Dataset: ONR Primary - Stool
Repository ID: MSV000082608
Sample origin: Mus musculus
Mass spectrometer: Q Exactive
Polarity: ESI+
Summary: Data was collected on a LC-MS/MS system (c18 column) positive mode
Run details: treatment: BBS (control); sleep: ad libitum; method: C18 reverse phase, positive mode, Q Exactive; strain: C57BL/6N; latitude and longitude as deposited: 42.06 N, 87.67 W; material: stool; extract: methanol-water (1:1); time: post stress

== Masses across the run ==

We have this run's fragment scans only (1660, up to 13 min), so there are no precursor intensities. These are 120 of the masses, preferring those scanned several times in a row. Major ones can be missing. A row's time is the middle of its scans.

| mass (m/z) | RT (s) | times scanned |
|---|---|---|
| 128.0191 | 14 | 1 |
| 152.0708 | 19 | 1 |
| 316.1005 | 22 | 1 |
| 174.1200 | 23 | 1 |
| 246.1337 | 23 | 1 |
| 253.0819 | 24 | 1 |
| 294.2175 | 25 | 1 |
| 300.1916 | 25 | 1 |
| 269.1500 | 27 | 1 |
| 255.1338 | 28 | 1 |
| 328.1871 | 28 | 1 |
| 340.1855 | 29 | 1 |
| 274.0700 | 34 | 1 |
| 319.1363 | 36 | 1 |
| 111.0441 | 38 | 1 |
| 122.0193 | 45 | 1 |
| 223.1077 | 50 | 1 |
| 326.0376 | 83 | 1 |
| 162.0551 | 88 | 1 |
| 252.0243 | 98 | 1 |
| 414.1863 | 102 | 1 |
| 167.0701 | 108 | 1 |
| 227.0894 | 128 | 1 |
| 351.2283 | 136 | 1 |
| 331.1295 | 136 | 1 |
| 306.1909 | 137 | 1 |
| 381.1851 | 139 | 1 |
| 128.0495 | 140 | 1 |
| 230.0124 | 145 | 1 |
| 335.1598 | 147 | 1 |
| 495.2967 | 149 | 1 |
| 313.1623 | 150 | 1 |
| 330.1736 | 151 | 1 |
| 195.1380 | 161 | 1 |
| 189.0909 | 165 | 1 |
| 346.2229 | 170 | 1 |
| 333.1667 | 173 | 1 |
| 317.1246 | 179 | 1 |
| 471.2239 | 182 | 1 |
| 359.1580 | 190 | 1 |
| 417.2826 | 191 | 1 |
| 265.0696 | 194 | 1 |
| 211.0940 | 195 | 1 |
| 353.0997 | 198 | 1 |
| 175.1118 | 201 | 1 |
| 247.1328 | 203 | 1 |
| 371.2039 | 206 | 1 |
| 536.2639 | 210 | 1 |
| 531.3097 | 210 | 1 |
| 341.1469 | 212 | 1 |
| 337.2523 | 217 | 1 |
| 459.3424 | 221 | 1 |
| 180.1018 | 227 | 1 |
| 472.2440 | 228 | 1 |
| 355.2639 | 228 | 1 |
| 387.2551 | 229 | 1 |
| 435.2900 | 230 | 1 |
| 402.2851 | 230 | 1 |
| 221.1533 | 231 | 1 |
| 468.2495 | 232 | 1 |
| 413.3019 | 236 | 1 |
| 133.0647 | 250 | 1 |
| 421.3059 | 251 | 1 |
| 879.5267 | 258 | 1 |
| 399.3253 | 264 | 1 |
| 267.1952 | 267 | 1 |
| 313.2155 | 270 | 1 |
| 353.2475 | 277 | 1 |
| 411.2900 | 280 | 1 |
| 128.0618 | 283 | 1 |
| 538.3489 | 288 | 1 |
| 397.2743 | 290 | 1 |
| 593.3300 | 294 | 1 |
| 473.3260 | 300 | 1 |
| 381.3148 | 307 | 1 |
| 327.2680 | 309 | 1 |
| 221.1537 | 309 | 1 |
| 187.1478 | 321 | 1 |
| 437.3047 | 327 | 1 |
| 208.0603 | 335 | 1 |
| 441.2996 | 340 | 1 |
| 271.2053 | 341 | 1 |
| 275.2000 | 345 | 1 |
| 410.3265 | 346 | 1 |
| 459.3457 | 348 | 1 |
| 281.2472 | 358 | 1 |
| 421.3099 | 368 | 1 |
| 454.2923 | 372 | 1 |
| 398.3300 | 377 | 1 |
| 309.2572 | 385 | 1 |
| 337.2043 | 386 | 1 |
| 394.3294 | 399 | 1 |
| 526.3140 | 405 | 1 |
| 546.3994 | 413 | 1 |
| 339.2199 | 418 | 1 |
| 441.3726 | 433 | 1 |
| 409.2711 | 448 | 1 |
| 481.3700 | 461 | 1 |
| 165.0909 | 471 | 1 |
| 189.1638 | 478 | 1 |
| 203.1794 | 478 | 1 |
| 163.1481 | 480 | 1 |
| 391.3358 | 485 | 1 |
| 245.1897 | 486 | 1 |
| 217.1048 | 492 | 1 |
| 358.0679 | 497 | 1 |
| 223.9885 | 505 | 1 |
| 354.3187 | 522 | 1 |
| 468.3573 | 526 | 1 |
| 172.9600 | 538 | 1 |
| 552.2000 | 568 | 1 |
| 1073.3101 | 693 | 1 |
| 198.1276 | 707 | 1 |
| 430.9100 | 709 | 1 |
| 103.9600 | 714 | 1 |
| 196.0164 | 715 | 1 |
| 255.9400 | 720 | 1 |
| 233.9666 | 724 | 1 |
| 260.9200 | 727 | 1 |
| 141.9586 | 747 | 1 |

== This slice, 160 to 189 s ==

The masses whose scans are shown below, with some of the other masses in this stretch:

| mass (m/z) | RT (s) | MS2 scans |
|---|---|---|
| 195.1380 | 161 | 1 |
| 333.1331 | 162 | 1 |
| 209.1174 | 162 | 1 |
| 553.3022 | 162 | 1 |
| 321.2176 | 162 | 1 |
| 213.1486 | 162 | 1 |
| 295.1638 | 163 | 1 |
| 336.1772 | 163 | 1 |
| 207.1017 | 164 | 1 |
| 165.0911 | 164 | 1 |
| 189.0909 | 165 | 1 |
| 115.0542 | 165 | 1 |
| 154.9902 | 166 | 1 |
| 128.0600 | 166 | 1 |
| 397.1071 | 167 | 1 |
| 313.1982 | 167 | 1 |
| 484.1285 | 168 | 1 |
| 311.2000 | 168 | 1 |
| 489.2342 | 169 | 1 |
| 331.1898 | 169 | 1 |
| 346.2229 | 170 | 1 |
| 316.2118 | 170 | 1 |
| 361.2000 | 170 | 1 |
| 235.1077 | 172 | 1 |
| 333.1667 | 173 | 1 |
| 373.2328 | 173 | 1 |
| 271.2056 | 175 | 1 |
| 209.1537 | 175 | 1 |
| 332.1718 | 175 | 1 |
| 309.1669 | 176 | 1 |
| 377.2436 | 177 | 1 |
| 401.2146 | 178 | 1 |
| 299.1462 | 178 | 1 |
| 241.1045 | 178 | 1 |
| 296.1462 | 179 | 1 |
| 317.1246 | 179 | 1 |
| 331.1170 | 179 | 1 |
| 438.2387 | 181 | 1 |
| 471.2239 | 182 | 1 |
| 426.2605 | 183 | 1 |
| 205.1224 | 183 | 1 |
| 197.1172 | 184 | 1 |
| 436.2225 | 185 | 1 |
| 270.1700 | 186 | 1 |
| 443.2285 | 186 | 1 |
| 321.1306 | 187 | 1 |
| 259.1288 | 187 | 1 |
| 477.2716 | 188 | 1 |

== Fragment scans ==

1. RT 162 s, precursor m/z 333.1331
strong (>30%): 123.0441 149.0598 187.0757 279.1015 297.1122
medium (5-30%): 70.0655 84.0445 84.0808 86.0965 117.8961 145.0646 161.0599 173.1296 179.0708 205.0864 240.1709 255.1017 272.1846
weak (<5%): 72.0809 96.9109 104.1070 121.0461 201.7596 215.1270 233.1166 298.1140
Precursor loses 2 H2O to 297.1122, 3 H2O to 279.1015, C6H10O4 to 187.0757. Small ions: 123.0441 C7H7O2+, 86.0965 C5H12N+, 84.0808 C5H10N+, 84.0445 C4H6NO+, 70.0655 C4H8N+. Often a marker: 84.0808 (lysine or pipecolate immonium), 70.0655 (proline immonium); isomers are possible.

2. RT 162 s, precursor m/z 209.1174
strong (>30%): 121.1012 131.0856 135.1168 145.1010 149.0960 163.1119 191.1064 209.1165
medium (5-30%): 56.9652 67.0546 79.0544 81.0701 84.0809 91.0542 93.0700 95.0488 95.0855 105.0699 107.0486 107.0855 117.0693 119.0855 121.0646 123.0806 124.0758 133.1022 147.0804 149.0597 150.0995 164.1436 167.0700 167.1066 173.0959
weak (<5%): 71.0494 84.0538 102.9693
[M+H-H2O]+ of C12H18O4; a weak lead is 12-hydroxyjasmonic acid, O=C(O)CC1CCC(=O)C1CC=CCCO or something close to it. (p = 0.63).
Structure candidates for C12H18O4 [M+H-H2O]+, most likely first: 0.22 12-hydroxyjasmonic acid, O=C(O)CC1CCC(=O)C1CC=CCCO; 0.06 4'-hydroxyjasmonic acid, CC(O)C=CCC1C(=O)CCC1CC(=O)O; 0.72 other
Fragment ions: m/z 209.1165 C12H17O3+ precursor; m/z 191.1064 C12H15O2+; m/z 173.0959 C12H13O+; m/z 167.1066 C10H15O2+; m/z 167.0700 C9H11O3+; m/z 163.1119 C11H15O+; m/z 149.0960 C10H13O+; m/z 149.0597 C9H9O2+; m/z 147.0804 C10H11O+; m/z 145.1010 C11H13+; m/z 135.1168 C10H15+; m/z 133.1022 C10H13+; m/z 131.0856 C10H11+; m/z 123.0806 C8H11O+; m/z 121.1012 C9H13+; m/z 121.0646 C8H9O+; m/z 119.0855 C9H11+; m/z 117.0693 C9H9+; m/z 107.0855 C8H11+; m/z 107.0486 C7H7O+; m/z 105.0699 C8H9+; m/z 95.0855 C7H11+; m/z 95.0488 C6H7O+; m/z 93.0700 C7H9+; m/z 91.0542 C7H7+; m/z 81.0701 C6H9+; m/z 79.0544 C6H7+; m/z 71.0494 C4H7O+; m/z 67.0546 C5H7+

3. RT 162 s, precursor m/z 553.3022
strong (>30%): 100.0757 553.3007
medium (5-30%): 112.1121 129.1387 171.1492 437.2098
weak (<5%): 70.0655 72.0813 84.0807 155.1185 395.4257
Small ions: 171.1492 C9H19N2O+, 129.1387 C7H17N2+, 112.1121 C7H14N+, 100.0757 C5H10NO+. Tentative formulas, best first: C30H41N4O6+, score 0.12.

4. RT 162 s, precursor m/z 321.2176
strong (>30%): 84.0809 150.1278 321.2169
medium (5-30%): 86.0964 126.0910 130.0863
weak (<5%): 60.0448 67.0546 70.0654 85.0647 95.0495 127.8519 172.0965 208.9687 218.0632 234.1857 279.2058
Tentative composition C18H29N2O3+. Another ion of the same compound would help confirm this. (p = 0.65).
Fragment ions: m/z 321.2169 C18H29N2O3+ precursor; m/z 279.2058 C16H27N2O2+; m/z 234.1857 C15H24NO+; m/z 172.0965 C8H14NO3+; m/z 150.1278 C10H16N+; m/z 130.0863 C6H12NO2+; m/z 126.0910 C7H12NO+; m/z 95.0495 C6H7O+; m/z 86.0964 C5H12N+; m/z 85.0647 C5H9O+; m/z 84.0809 C5H10N+; m/z 70.0654 C4H8N+; m/z 67.0546 C5H7+; m/z 60.0448 C2H6NO+

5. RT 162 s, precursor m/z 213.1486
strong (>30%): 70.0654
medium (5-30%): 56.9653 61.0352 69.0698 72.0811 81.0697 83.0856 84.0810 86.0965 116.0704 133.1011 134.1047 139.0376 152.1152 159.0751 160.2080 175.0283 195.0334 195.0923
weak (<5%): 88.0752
Small ions: 83.0856 C6H11+, 81.0697 C6H9+, 69.0698 C5H9+.

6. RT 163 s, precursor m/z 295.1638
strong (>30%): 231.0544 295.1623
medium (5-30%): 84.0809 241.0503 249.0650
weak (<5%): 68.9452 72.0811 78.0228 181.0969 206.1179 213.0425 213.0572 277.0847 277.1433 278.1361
Small ions: 84.0809 C5H10N+, 72.0811 C4H10N+. Often a marker: 84.0809 (lysine or pipecolate immonium); isomers are possible.

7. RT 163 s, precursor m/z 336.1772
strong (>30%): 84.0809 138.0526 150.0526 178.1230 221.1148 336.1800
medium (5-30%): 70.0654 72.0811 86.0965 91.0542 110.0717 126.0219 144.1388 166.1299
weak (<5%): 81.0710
Tentative composition C16H27NNaO5+. (p = 0.66).
Fragment ions: m/z 336.1800 C16H27NNaO5+ precursor; m/z 221.1148 C11H18NaO3+; m/z 178.1230 C11H16NO+; m/z 150.0526 C6H9NNaO2+; m/z 144.1388 C8H18NO+; m/z 138.0526 C5H9NNaO2+; m/z 91.0542 C7H7+; m/z 86.0965 C5H12N+; m/z 84.0809 C5H10N+; m/z 72.0811 C4H10N+; m/z 70.0654 C4H8N+

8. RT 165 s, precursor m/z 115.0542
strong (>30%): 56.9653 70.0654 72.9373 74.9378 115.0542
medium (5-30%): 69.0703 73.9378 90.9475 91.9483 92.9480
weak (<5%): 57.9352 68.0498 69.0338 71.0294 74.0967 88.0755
No annotation.

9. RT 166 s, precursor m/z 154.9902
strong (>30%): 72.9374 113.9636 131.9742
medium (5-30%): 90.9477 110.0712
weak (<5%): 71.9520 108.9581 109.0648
Reads as inorganic or metal-containing ion. (p = 0.80)

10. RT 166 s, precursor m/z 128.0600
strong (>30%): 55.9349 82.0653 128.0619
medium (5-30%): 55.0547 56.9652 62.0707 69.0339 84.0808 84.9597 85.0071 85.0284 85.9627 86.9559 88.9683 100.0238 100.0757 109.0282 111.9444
Small ions: 85.0284 C4H5O2+, 82.0653 C5H8N+, 69.0339 C4H5O+, 55.0547 C4H7+.

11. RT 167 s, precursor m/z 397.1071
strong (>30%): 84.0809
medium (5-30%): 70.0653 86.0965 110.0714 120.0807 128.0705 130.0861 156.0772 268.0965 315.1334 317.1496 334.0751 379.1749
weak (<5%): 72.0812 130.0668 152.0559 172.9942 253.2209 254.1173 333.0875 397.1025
Precursor loses SO3 to 317.1496. Small ions: 128.0705 C6H10NO2+, 120.0807 C8H10N+, 110.0714 C5H8N3+, 86.0965 C5H12N+, 84.0809 C5H10N+, 70.0653 C4H8N+. Often a marker: 84.0809 (lysine or pipecolate immonium); isomers are possible. Tentative formulas, best first: C18H17N6O3S+, score 0.20.

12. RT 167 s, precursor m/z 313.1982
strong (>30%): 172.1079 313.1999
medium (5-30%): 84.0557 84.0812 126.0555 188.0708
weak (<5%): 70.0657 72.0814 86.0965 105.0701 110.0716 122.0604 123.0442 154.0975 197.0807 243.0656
Small ions: 172.1079 C7H14N3O2+, 84.0812 C5H10N+, 84.0557 C3H6N3+. Tentative formulas, best first: C13H25N6O3+, score 0.30.

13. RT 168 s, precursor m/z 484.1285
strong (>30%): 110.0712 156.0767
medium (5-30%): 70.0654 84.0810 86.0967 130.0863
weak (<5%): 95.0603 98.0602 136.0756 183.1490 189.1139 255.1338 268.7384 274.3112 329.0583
Small ions: 156.0767 C6H10N3O2+, 130.0863 C6H12NO2+, 110.0712 C5H8N3+, 86.0967 C5H12N+, 84.0810 C5H10N+, 70.0654 C4H8N+. Often a marker: 110.0712 (histidine immonium); isomers are possible.

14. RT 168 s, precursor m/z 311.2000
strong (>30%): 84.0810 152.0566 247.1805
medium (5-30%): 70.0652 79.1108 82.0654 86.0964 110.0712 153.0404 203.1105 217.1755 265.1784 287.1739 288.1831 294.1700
Small ions: 110.0712 C5H8N3+, 86.0964 C5H12N+, 84.0810 C5H10N+, 82.0654 C5H8N+, 70.0652 C4H8N+. Often a marker: 110.0712 (histidine immonium), 84.0810 (lysine or pipecolate immonium), 70.0652 (proline immonium); isomers are possible.

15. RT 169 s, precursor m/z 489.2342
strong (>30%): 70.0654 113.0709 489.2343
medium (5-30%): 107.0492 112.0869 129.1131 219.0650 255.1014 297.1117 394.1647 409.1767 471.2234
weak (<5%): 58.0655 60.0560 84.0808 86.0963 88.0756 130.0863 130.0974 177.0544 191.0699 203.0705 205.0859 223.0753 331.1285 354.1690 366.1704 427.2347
Precursor loses H2O to 471.2234. Tentative formulas, best first: C24H33N4O7+, score 0.81. The first would be C24H32N4O7 as [M+H]+. Under C24H33N4O7+: fragments: 471.2234 C24H31N4O6+, 409.1767 C23H25N2O5+, 394.1647 C23H24NO5+, 366.1704 C22H24NO4+, 354.1690 C21H24NO4+, 331.1285 C17H19N2O5+, 297.1117 C18H17O4+, 255.1014 C16H15O3+, 219.0650 C12H11O4+, 205.0859 C12H13O3+, 177.0544 C10H9O3+, 130.0974 C5H12N3O+, 130.0863 C6H12NO2+, 129.1131 C5H13N4+, 113.0709 C5H9N2O+, 112.0869 C5H10N3+, 107.0492 C7H7O+, 70.0654 C4H8N+.

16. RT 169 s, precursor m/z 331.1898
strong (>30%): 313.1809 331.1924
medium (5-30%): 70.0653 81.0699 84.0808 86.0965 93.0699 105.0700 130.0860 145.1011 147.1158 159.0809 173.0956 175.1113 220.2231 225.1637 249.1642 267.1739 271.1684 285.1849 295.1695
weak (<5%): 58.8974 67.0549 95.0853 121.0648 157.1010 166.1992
Precursor loses 2 H2O to 295.1695, CH2O2 to 285.1849, C2H4O2 to 271.1684, CH2O2 + H2O to 267.1739. Small ions: 157.1010 C12H13+, 145.1011 C11H13+, 121.0648 C8H9O+, 105.0700 C8H9+, 95.0853 C7H11+, 93.0699 C7H9+, 86.0965 C5H12N+, 84.0808 C5H10N+, 81.0699 C6H9+, 70.0653 C4H8N+, 67.0549 C5H7+. Often a marker: 86.0965 (leucine or isoleucine immonium), 84.0808 (lysine or pipecolate immonium), 70.0653 (proline immonium); isomers are possible.

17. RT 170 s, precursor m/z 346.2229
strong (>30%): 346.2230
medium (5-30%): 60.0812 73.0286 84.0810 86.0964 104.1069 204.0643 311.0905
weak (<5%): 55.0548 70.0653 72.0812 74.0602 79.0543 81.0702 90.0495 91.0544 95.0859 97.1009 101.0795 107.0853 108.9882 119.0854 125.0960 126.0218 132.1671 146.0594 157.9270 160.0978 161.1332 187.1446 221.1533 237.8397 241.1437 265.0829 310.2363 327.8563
Tentative composition C17H32NO6+. This scan alone may not settle the call. (p = 0.73).
Fragment ions: m/z 346.2230 C17H32NO6+ precursor; m/z 241.1437 C13H21O4+; m/z 221.1533 C14H21O2+; m/z 161.1332 C12H17+; m/z 160.0978 C7H14NO3+; m/z 146.0594 C9H8NO+; m/z 125.0960 C8H13O+; m/z 119.0854 C9H11+; m/z 107.0853 C8H11+; m/z 104.1069 C5H14NO+; m/z 97.1009 C7H13+; m/z 95.0859 C7H11+; m/z 91.0544 C7H7+; m/z 86.0964 C5H12N+; m/z 84.0810 C5H10N+; m/z 81.0702 C6H9+; m/z 79.0543 C6H7+; m/z 74.0602 C3H8NO+; m/z 73.0286 C3H5O2+; m/z 72.0812 C4H10N+; m/z 70.0653 C4H8N+; m/z 60.0812 C3H10N+; m/z 55.0548 C4H7+

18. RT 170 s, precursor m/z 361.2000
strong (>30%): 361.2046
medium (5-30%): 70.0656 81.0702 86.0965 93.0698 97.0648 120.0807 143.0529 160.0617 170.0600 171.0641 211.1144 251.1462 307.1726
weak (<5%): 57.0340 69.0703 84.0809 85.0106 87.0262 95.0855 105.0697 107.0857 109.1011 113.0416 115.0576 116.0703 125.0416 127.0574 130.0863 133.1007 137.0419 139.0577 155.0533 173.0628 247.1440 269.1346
Small ions: 160.0617 C7H6N5+, 133.1007 C10H13+, 130.0863 C6H12NO2+, 120.0807 C8H10N+, 116.0703 C5H10NO2+, 109.1011 C8H13+, 107.0857 C8H11+, 105.0697 C8H9+, 97.0648 C6H9O+, 95.0855 C7H11+, 93.0698 C7H9+, 86.0965 C5H12N+, 84.0809 C5H10N+, 81.0702 C6H9+, 70.0656 C4H8N+, 69.0703 C5H9+, 57.0340 C3H5O+. Often a marker: 120.0807 (phenylalanine immonium), 86.0965 (leucine or isoleucine immonium), 70.0656 (proline immonium); isomers are possible.

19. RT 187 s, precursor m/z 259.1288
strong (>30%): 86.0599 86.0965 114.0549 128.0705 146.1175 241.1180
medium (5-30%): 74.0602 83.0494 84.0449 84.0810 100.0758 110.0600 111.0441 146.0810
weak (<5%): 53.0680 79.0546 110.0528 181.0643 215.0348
The ion is C11H19N2O5+. (p = 1.00).
Fragment ions: m/z 241.1180 C11H17N2O4+; m/z 146.1175 C7H16NO2+; m/z 146.0810 C6H12NO3+; m/z 128.0705 C6H10NO2+; m/z 114.0549 C5H8NO2+; m/z 111.0441 C6H7O2+; m/z 110.0600 C6H8NO+; m/z 100.0758 C5H10NO+; m/z 86.0965 C5H12N+; m/z 86.0599 C4H8NO+; m/z 84.0810 C5H10N+; m/z 84.0449 C4H6NO+; m/z 83.0494 C5H7O+; m/z 79.0546 C6H7+; m/z 74.0602 C3H8NO+

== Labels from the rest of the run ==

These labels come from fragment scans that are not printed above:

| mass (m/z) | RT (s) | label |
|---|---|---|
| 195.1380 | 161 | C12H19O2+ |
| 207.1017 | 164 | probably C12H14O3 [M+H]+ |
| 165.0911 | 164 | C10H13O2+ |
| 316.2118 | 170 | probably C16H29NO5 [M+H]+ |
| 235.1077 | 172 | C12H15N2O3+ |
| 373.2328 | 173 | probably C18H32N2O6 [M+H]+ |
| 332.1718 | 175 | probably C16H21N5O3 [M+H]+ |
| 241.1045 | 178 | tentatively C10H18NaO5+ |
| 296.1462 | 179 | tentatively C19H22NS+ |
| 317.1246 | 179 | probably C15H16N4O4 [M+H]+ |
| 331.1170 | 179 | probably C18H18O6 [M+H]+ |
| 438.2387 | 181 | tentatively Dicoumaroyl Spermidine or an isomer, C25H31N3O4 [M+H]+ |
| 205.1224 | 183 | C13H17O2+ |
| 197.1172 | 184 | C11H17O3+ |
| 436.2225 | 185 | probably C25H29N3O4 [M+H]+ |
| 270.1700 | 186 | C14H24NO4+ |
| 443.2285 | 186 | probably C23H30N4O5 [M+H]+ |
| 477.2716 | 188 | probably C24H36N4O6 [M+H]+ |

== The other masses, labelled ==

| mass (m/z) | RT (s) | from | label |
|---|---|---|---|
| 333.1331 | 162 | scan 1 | unlabelled |
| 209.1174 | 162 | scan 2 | tentatively 12-hydroxyjasmonic acid or an isomer, C12H18O4 [M+H-H2O]+ |
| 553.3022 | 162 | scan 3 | unlabelled |
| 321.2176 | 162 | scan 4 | tentatively C18H29N2O3+ |
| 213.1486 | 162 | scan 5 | unlabelled |
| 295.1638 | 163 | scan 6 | unlabelled |
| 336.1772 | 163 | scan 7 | tentatively C16H27NNaO5+ |
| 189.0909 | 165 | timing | probably [M+H-H2O]+ of the molecule that gives 207.1017 (C12H14O3) |
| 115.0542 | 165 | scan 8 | unlabelled |
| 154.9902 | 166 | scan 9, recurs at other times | probably an inorganic or metal-containing ion (perhaps background, or a peak's tail) |
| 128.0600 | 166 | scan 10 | unlabelled |
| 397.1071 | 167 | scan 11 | unlabelled |
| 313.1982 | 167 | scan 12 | unlabelled |
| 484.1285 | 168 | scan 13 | unlabelled |
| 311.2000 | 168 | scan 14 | unlabelled |
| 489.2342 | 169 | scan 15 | unlabelled |
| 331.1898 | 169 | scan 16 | unlabelled |
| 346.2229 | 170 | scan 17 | tentatively C17H32NO6+ |
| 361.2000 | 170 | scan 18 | unlabelled |
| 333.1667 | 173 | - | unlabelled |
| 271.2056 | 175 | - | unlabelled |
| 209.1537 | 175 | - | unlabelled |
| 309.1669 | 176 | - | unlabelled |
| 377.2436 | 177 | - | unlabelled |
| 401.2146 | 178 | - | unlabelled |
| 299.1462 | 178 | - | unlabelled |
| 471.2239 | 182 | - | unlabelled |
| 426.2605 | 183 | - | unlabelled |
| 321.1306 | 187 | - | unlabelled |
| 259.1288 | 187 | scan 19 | C11H19N2O5+ |

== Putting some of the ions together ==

- At 164 s, 2 masses probably come from one molecule, C12H14O3: 207.1017 [M+H]+ and 189.0909 [M+H-H2O]+.